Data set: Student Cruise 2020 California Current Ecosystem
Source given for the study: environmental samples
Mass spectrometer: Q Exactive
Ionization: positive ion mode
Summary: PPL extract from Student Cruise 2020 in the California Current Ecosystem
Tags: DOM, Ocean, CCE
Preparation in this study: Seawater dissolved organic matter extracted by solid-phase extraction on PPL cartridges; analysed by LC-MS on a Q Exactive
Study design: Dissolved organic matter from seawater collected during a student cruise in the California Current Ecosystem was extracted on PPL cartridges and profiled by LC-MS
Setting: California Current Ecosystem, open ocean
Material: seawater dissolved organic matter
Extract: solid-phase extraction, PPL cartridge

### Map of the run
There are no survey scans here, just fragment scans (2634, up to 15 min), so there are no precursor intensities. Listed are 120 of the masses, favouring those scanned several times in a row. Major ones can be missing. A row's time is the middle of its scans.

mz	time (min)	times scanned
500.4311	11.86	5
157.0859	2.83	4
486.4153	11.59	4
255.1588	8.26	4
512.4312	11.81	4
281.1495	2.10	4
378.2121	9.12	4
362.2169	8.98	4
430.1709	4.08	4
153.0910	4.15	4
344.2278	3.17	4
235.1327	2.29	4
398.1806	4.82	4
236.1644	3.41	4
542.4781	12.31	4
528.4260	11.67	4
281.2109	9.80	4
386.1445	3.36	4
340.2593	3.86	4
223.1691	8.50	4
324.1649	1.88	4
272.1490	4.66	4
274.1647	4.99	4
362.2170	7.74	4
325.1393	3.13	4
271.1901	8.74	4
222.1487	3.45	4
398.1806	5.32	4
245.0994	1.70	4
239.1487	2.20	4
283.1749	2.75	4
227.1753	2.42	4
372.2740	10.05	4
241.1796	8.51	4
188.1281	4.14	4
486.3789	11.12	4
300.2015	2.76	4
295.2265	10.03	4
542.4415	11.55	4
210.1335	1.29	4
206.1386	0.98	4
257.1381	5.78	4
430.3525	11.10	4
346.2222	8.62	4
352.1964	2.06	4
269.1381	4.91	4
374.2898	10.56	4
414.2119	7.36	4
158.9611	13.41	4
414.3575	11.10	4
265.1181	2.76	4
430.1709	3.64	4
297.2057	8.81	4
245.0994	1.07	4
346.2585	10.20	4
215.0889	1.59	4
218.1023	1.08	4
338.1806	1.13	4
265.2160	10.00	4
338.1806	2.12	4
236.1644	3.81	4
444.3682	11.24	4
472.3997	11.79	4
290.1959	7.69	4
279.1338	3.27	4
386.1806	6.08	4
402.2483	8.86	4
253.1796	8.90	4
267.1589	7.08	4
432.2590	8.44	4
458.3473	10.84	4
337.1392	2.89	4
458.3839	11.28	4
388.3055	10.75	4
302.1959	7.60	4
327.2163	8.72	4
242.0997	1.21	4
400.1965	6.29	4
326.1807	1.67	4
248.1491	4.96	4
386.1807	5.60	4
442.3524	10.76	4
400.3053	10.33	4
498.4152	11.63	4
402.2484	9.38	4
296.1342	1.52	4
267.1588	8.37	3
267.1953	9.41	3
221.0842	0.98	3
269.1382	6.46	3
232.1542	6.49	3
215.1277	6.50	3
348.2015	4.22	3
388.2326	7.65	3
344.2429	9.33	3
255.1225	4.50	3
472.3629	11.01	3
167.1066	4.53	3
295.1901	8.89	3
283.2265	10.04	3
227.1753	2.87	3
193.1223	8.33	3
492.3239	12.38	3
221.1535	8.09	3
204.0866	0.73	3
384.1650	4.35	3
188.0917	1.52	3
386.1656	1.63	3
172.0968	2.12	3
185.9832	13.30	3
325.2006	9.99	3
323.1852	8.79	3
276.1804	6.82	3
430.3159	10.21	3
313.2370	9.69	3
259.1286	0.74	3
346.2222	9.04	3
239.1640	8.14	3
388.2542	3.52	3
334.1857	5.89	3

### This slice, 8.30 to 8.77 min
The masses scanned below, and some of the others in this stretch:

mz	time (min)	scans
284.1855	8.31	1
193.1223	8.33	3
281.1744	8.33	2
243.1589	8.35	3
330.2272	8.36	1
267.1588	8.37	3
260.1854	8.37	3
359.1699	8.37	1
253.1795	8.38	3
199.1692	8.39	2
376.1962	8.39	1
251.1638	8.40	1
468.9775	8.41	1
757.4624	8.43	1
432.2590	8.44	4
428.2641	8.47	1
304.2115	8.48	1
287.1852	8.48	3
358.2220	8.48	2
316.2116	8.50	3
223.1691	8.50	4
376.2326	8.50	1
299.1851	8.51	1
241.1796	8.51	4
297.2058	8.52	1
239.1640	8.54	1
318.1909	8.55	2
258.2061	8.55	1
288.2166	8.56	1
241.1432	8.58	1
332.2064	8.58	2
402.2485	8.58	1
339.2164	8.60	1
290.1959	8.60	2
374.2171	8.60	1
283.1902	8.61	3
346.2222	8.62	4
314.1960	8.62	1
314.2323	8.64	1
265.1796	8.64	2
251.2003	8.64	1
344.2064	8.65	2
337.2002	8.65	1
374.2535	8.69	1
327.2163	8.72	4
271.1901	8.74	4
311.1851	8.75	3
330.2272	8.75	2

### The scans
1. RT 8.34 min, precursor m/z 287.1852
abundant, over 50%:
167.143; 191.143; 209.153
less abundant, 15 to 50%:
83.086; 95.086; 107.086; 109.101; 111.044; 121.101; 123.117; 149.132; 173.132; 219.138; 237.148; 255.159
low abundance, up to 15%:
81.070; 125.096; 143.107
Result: C15H27O5+; most likely C15H26O5 as [M+H]+. No structure assigned. Confidence 0.98.

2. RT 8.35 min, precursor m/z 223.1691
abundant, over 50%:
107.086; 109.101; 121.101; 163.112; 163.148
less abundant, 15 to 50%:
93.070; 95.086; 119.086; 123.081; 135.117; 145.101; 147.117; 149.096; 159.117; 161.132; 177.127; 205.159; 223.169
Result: Ion formula C14H23O2+; adduct and structure open. Confidence 1.00.

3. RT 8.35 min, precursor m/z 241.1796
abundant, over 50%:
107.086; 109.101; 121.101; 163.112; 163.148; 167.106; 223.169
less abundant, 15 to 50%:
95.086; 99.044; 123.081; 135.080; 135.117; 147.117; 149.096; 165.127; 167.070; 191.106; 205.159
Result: C14H25O3+; most likely C14H24O3 as [M+H]+. No structure assigned. Confidence 0.94.

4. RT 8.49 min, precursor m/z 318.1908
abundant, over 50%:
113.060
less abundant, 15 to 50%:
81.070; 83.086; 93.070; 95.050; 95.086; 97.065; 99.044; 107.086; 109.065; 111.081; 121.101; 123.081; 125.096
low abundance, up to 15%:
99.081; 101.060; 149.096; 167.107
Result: Ion formula C15H28NO6+; adduct and structure open. Confidence 0.99.

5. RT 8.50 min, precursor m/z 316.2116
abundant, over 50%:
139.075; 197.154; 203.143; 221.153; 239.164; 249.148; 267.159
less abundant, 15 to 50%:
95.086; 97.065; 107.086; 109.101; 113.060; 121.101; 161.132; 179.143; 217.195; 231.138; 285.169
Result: Ion formula C16H30NO5+; adduct and structure open. Confidence 1.00.

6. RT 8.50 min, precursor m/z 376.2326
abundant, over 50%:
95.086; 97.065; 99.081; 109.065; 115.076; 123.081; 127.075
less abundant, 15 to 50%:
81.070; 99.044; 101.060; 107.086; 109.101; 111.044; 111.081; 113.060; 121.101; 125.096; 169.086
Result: C18H34NO7+; most likely C18H30O7 as [M+NH4]+. No structure assigned. Confidence 0.99.

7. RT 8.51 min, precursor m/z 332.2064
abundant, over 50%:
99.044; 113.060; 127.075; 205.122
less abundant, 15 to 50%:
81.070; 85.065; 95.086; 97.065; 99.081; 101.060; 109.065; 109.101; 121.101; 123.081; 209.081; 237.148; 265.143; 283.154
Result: Ion formula C16H30NO6+; adduct and structure open. Confidence 0.97.

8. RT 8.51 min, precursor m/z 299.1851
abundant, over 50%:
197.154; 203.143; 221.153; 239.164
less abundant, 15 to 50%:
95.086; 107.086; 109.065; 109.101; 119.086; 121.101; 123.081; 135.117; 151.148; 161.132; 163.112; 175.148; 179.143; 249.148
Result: Ion formula C16H27O5+; adduct and structure open. Confidence 0.98.

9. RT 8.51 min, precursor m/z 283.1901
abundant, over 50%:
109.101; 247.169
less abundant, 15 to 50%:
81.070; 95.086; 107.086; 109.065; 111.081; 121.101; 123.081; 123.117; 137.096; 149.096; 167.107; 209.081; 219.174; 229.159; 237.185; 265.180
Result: Ion formula C16H27O4+; adduct and structure open. Confidence 1.00.

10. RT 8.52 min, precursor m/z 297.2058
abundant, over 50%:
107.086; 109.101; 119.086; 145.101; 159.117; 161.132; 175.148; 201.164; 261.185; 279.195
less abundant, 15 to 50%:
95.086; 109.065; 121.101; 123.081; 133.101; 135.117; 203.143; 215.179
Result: Ion formula C17H29O4+; adduct and structure open. Confidence 0.97.

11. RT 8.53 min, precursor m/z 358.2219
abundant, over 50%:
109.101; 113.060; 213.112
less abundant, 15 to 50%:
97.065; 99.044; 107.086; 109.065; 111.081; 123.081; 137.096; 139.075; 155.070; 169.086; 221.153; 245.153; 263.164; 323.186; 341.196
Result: C18H32NO6+; most likely C18H28O6 as [M+NH4]+. No structure assigned. Confidence 0.99.

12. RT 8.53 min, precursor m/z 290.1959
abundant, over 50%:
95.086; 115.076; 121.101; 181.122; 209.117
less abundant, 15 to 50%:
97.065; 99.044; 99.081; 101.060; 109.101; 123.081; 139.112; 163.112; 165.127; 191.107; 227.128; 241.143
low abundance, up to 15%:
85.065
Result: Ion formula C14H28NO5+; adduct and structure open. Confidence 0.99.

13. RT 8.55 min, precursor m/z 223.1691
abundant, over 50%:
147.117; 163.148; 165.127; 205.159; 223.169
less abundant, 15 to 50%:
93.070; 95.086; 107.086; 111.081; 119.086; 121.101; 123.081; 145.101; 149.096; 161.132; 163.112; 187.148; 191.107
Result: Elutes with scan 3, and the two masses fit one molecule, C14H24O3, as [M+H]+ there and [M+H-H2O]+ here. So this ion is probably C14H23O2+.

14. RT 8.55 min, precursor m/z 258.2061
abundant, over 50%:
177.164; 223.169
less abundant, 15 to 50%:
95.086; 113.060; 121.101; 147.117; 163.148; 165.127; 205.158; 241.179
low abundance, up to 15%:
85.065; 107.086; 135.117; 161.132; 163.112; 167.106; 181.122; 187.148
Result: Comes out with scan 3, and together they fit one molecule, C14H24O3, as [M+H]+ there and [M+NH4]+ here. So this ion is probably C14H28NO3+.

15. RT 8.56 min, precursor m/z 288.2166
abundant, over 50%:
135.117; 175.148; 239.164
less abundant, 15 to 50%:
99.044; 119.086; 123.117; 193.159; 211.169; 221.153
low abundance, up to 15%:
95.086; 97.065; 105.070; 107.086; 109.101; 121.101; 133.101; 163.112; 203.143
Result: Ion formula C15H30NO4+; adduct and structure open. Confidence 1.00.

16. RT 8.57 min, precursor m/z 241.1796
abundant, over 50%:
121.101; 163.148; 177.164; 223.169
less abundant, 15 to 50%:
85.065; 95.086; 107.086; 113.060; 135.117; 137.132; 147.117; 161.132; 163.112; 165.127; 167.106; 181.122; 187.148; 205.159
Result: Ion formula C14H25O3+; adduct and structure open. Confidence 1.00.

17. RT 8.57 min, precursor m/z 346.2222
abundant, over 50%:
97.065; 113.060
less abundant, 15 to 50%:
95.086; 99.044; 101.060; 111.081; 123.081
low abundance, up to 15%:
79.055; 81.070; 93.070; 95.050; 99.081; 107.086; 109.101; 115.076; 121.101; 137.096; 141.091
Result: Ion formula C17H32NO6+; adduct and structure open. Confidence 0.97.

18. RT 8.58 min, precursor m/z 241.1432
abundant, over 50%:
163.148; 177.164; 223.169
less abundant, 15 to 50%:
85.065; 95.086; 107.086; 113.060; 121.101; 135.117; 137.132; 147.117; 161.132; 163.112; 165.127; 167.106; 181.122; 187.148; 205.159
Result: Neutral losses: C2H4O2 to 181.122, C6H10O4 to 95.086. Ion formula C13H21O4+; adduct and structure open. Confidence 0.97.

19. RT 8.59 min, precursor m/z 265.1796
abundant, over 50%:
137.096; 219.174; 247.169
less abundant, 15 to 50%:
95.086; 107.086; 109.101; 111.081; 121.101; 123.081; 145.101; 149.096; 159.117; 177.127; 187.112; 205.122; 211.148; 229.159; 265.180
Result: Ion formula C16H25O3+; adduct and structure open. Confidence 1.00.

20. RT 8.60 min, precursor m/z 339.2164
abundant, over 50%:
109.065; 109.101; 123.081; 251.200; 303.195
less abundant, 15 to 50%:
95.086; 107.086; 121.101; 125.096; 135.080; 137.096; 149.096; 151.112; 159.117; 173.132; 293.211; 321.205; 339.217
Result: Ion formula C19H31O5+; adduct and structure open. Confidence 0.99.

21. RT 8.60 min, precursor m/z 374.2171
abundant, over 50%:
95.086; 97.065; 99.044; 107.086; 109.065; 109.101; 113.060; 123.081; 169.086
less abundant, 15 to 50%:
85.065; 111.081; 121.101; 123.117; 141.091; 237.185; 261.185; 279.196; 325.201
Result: C18H32NO7+; most likely C18H28O7 as [M+NH4]+. No structure assigned. Confidence 0.70.

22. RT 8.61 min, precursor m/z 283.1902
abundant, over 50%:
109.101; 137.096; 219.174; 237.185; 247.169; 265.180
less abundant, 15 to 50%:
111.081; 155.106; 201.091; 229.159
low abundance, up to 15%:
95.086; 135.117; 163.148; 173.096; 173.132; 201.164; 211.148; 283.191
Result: Ion formula C16H27O4+; adduct and structure open. Confidence 0.99.

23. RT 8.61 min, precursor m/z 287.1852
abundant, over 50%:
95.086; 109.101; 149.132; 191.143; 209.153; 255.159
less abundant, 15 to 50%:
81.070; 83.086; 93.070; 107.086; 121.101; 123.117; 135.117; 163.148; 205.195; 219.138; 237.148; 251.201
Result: C15H27O5+; most likely C15H26O5 as [M+H]+. No structure assigned. Confidence 0.97.

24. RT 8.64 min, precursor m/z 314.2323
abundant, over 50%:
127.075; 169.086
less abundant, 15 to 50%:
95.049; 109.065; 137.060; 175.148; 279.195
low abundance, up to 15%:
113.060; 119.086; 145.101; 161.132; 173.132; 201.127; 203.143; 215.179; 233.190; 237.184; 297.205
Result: Neutral losses: H2O + NH3 to 279.195. C17H32NO4+; most likely C17H28O4 as [M+NH4]+. No structure assigned. Confidence 0.90.

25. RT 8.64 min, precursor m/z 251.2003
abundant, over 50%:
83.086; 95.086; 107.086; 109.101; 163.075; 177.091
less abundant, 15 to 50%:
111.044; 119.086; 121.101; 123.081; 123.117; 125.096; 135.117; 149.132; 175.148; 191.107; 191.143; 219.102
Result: C16H27O2+; most likely C16H26O2 as [M+H]+. No structure assigned. Confidence 0.71.

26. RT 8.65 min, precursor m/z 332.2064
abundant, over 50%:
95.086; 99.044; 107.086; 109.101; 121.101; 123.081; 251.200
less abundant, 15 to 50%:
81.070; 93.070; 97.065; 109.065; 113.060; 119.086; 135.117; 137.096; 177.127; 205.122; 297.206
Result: C16H30NO6+; most likely C16H26O6 as [M+NH4]+. No structure assigned. Confidence 0.85.

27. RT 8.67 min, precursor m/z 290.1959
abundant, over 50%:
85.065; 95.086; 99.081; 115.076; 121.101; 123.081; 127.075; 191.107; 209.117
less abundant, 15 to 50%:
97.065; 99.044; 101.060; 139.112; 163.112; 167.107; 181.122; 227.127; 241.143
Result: Ion formula C14H28NO5+; adduct and structure open. Confidence 0.99.

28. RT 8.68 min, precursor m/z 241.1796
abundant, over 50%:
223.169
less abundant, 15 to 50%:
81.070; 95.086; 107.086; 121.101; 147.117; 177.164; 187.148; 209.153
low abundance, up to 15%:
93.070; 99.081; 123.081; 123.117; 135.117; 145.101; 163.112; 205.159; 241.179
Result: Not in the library, but it fragments like FA 18:2;O offset by -56.0626 = -C4H8. Ion C14H25O3+, neutral C14H24O3. Suggests C4H8 fewer (shorter chain). The link is tentative.

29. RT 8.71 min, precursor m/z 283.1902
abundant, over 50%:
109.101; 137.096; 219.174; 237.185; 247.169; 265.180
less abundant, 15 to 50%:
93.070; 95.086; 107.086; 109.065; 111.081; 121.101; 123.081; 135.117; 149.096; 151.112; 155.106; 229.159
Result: Ion formula C16H27O4+; adduct and structure open. Confidence 1.00.

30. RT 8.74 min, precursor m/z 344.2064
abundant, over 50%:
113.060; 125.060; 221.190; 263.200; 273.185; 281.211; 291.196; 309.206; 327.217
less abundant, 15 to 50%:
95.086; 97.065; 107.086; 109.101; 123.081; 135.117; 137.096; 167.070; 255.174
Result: C17H30NO6+; most likely C17H26O6 as [M+NH4]+. No structure assigned. A better scan would help confirm this. Confidence 0.80.

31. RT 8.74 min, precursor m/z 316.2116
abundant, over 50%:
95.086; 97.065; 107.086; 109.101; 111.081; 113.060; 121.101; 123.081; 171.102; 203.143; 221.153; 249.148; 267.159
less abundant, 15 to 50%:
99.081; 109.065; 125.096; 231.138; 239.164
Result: Ion formula C16H30NO5+; adduct and structure open. Confidence 0.98.

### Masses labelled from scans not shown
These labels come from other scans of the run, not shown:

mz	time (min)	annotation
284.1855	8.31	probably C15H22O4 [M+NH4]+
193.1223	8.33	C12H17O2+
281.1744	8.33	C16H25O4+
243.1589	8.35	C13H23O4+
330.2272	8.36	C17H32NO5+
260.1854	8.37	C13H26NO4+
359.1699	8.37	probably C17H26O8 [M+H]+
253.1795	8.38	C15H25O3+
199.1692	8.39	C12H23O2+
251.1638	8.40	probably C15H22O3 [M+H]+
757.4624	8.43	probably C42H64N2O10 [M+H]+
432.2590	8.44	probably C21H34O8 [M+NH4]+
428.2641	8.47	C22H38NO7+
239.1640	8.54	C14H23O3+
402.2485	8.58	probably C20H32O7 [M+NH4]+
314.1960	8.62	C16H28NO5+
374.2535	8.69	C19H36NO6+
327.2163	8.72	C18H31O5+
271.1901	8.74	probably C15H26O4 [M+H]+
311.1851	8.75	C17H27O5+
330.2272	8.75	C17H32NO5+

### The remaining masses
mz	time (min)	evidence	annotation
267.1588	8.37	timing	probably [M+H]+ of the molecule that gives 284.1855 (C15H22O4)
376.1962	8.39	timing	probably [M+NH4]+ of the molecule that gives 359.1699 (C17H26O8)
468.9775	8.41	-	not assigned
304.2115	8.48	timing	probably [M+NH4]+ of the molecule that gives 287.1852 (C15H26O5)
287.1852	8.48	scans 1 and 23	probably C15H26O5 [M+H]+
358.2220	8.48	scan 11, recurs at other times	probably C18H28O6 [M+NH4]+ (perhaps background, or a peak's tail)
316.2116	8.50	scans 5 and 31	C16H30NO5+
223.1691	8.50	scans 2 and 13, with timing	probably [M+H-H2O]+ of the molecule that gives 241.1796 (C14H24O3)
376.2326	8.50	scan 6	probably C18H30O7 [M+NH4]+
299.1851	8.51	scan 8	C16H27O5+
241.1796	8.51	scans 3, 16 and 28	probably C14H24O3 [M+H]+
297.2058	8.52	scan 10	C17H29O4+
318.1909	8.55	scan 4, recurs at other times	C15H28NO6+ (perhaps background, or a peak's tail)
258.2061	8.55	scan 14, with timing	probably [M+NH4]+ of the molecule that gives 241.1796 (C14H24O3)
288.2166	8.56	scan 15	C15H30NO4+
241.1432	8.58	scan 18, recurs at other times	C13H21O4+ (perhaps background, or a peak's tail)
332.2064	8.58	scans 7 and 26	probably C16H26O6 [M+NH4]+
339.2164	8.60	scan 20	C19H31O5+
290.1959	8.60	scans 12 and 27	C14H28NO5+
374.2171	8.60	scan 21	probably C18H28O7 [M+NH4]+
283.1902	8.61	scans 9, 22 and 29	C16H27O4+
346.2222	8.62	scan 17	C17H32NO6+
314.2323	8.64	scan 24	probably C17H28O4 [M+NH4]+
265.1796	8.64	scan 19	C16H25O3+
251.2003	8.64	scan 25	probably C16H26O2 [M+H]+
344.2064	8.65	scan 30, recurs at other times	probably C17H26O6 [M+NH4]+ (perhaps background, or a peak's tail)
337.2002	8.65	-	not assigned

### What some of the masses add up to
- At 8.31 min, 2 masses probably come from one molecule, C15H22O4: 284.1855 [M+NH4]+ and 267.1588 [M+H]+.
- At 8.37 min, 2 masses probably come from one molecule, C17H26O8: 359.1699 [M+H]+ and 376.1962 [M+NH4]+.
- At 8.48 min, 2 masses probably come from one molecule, C15H26O5: 287.1852 [M+H]+ and 304.2115 [M+NH4]+.
- At 8.51 min, 3 masses probably come from one molecule, C14H24O3: 241.1796 [M+H]+, 258.2061 [M+NH4]+ and 223.1691 [M+H-H2O]+.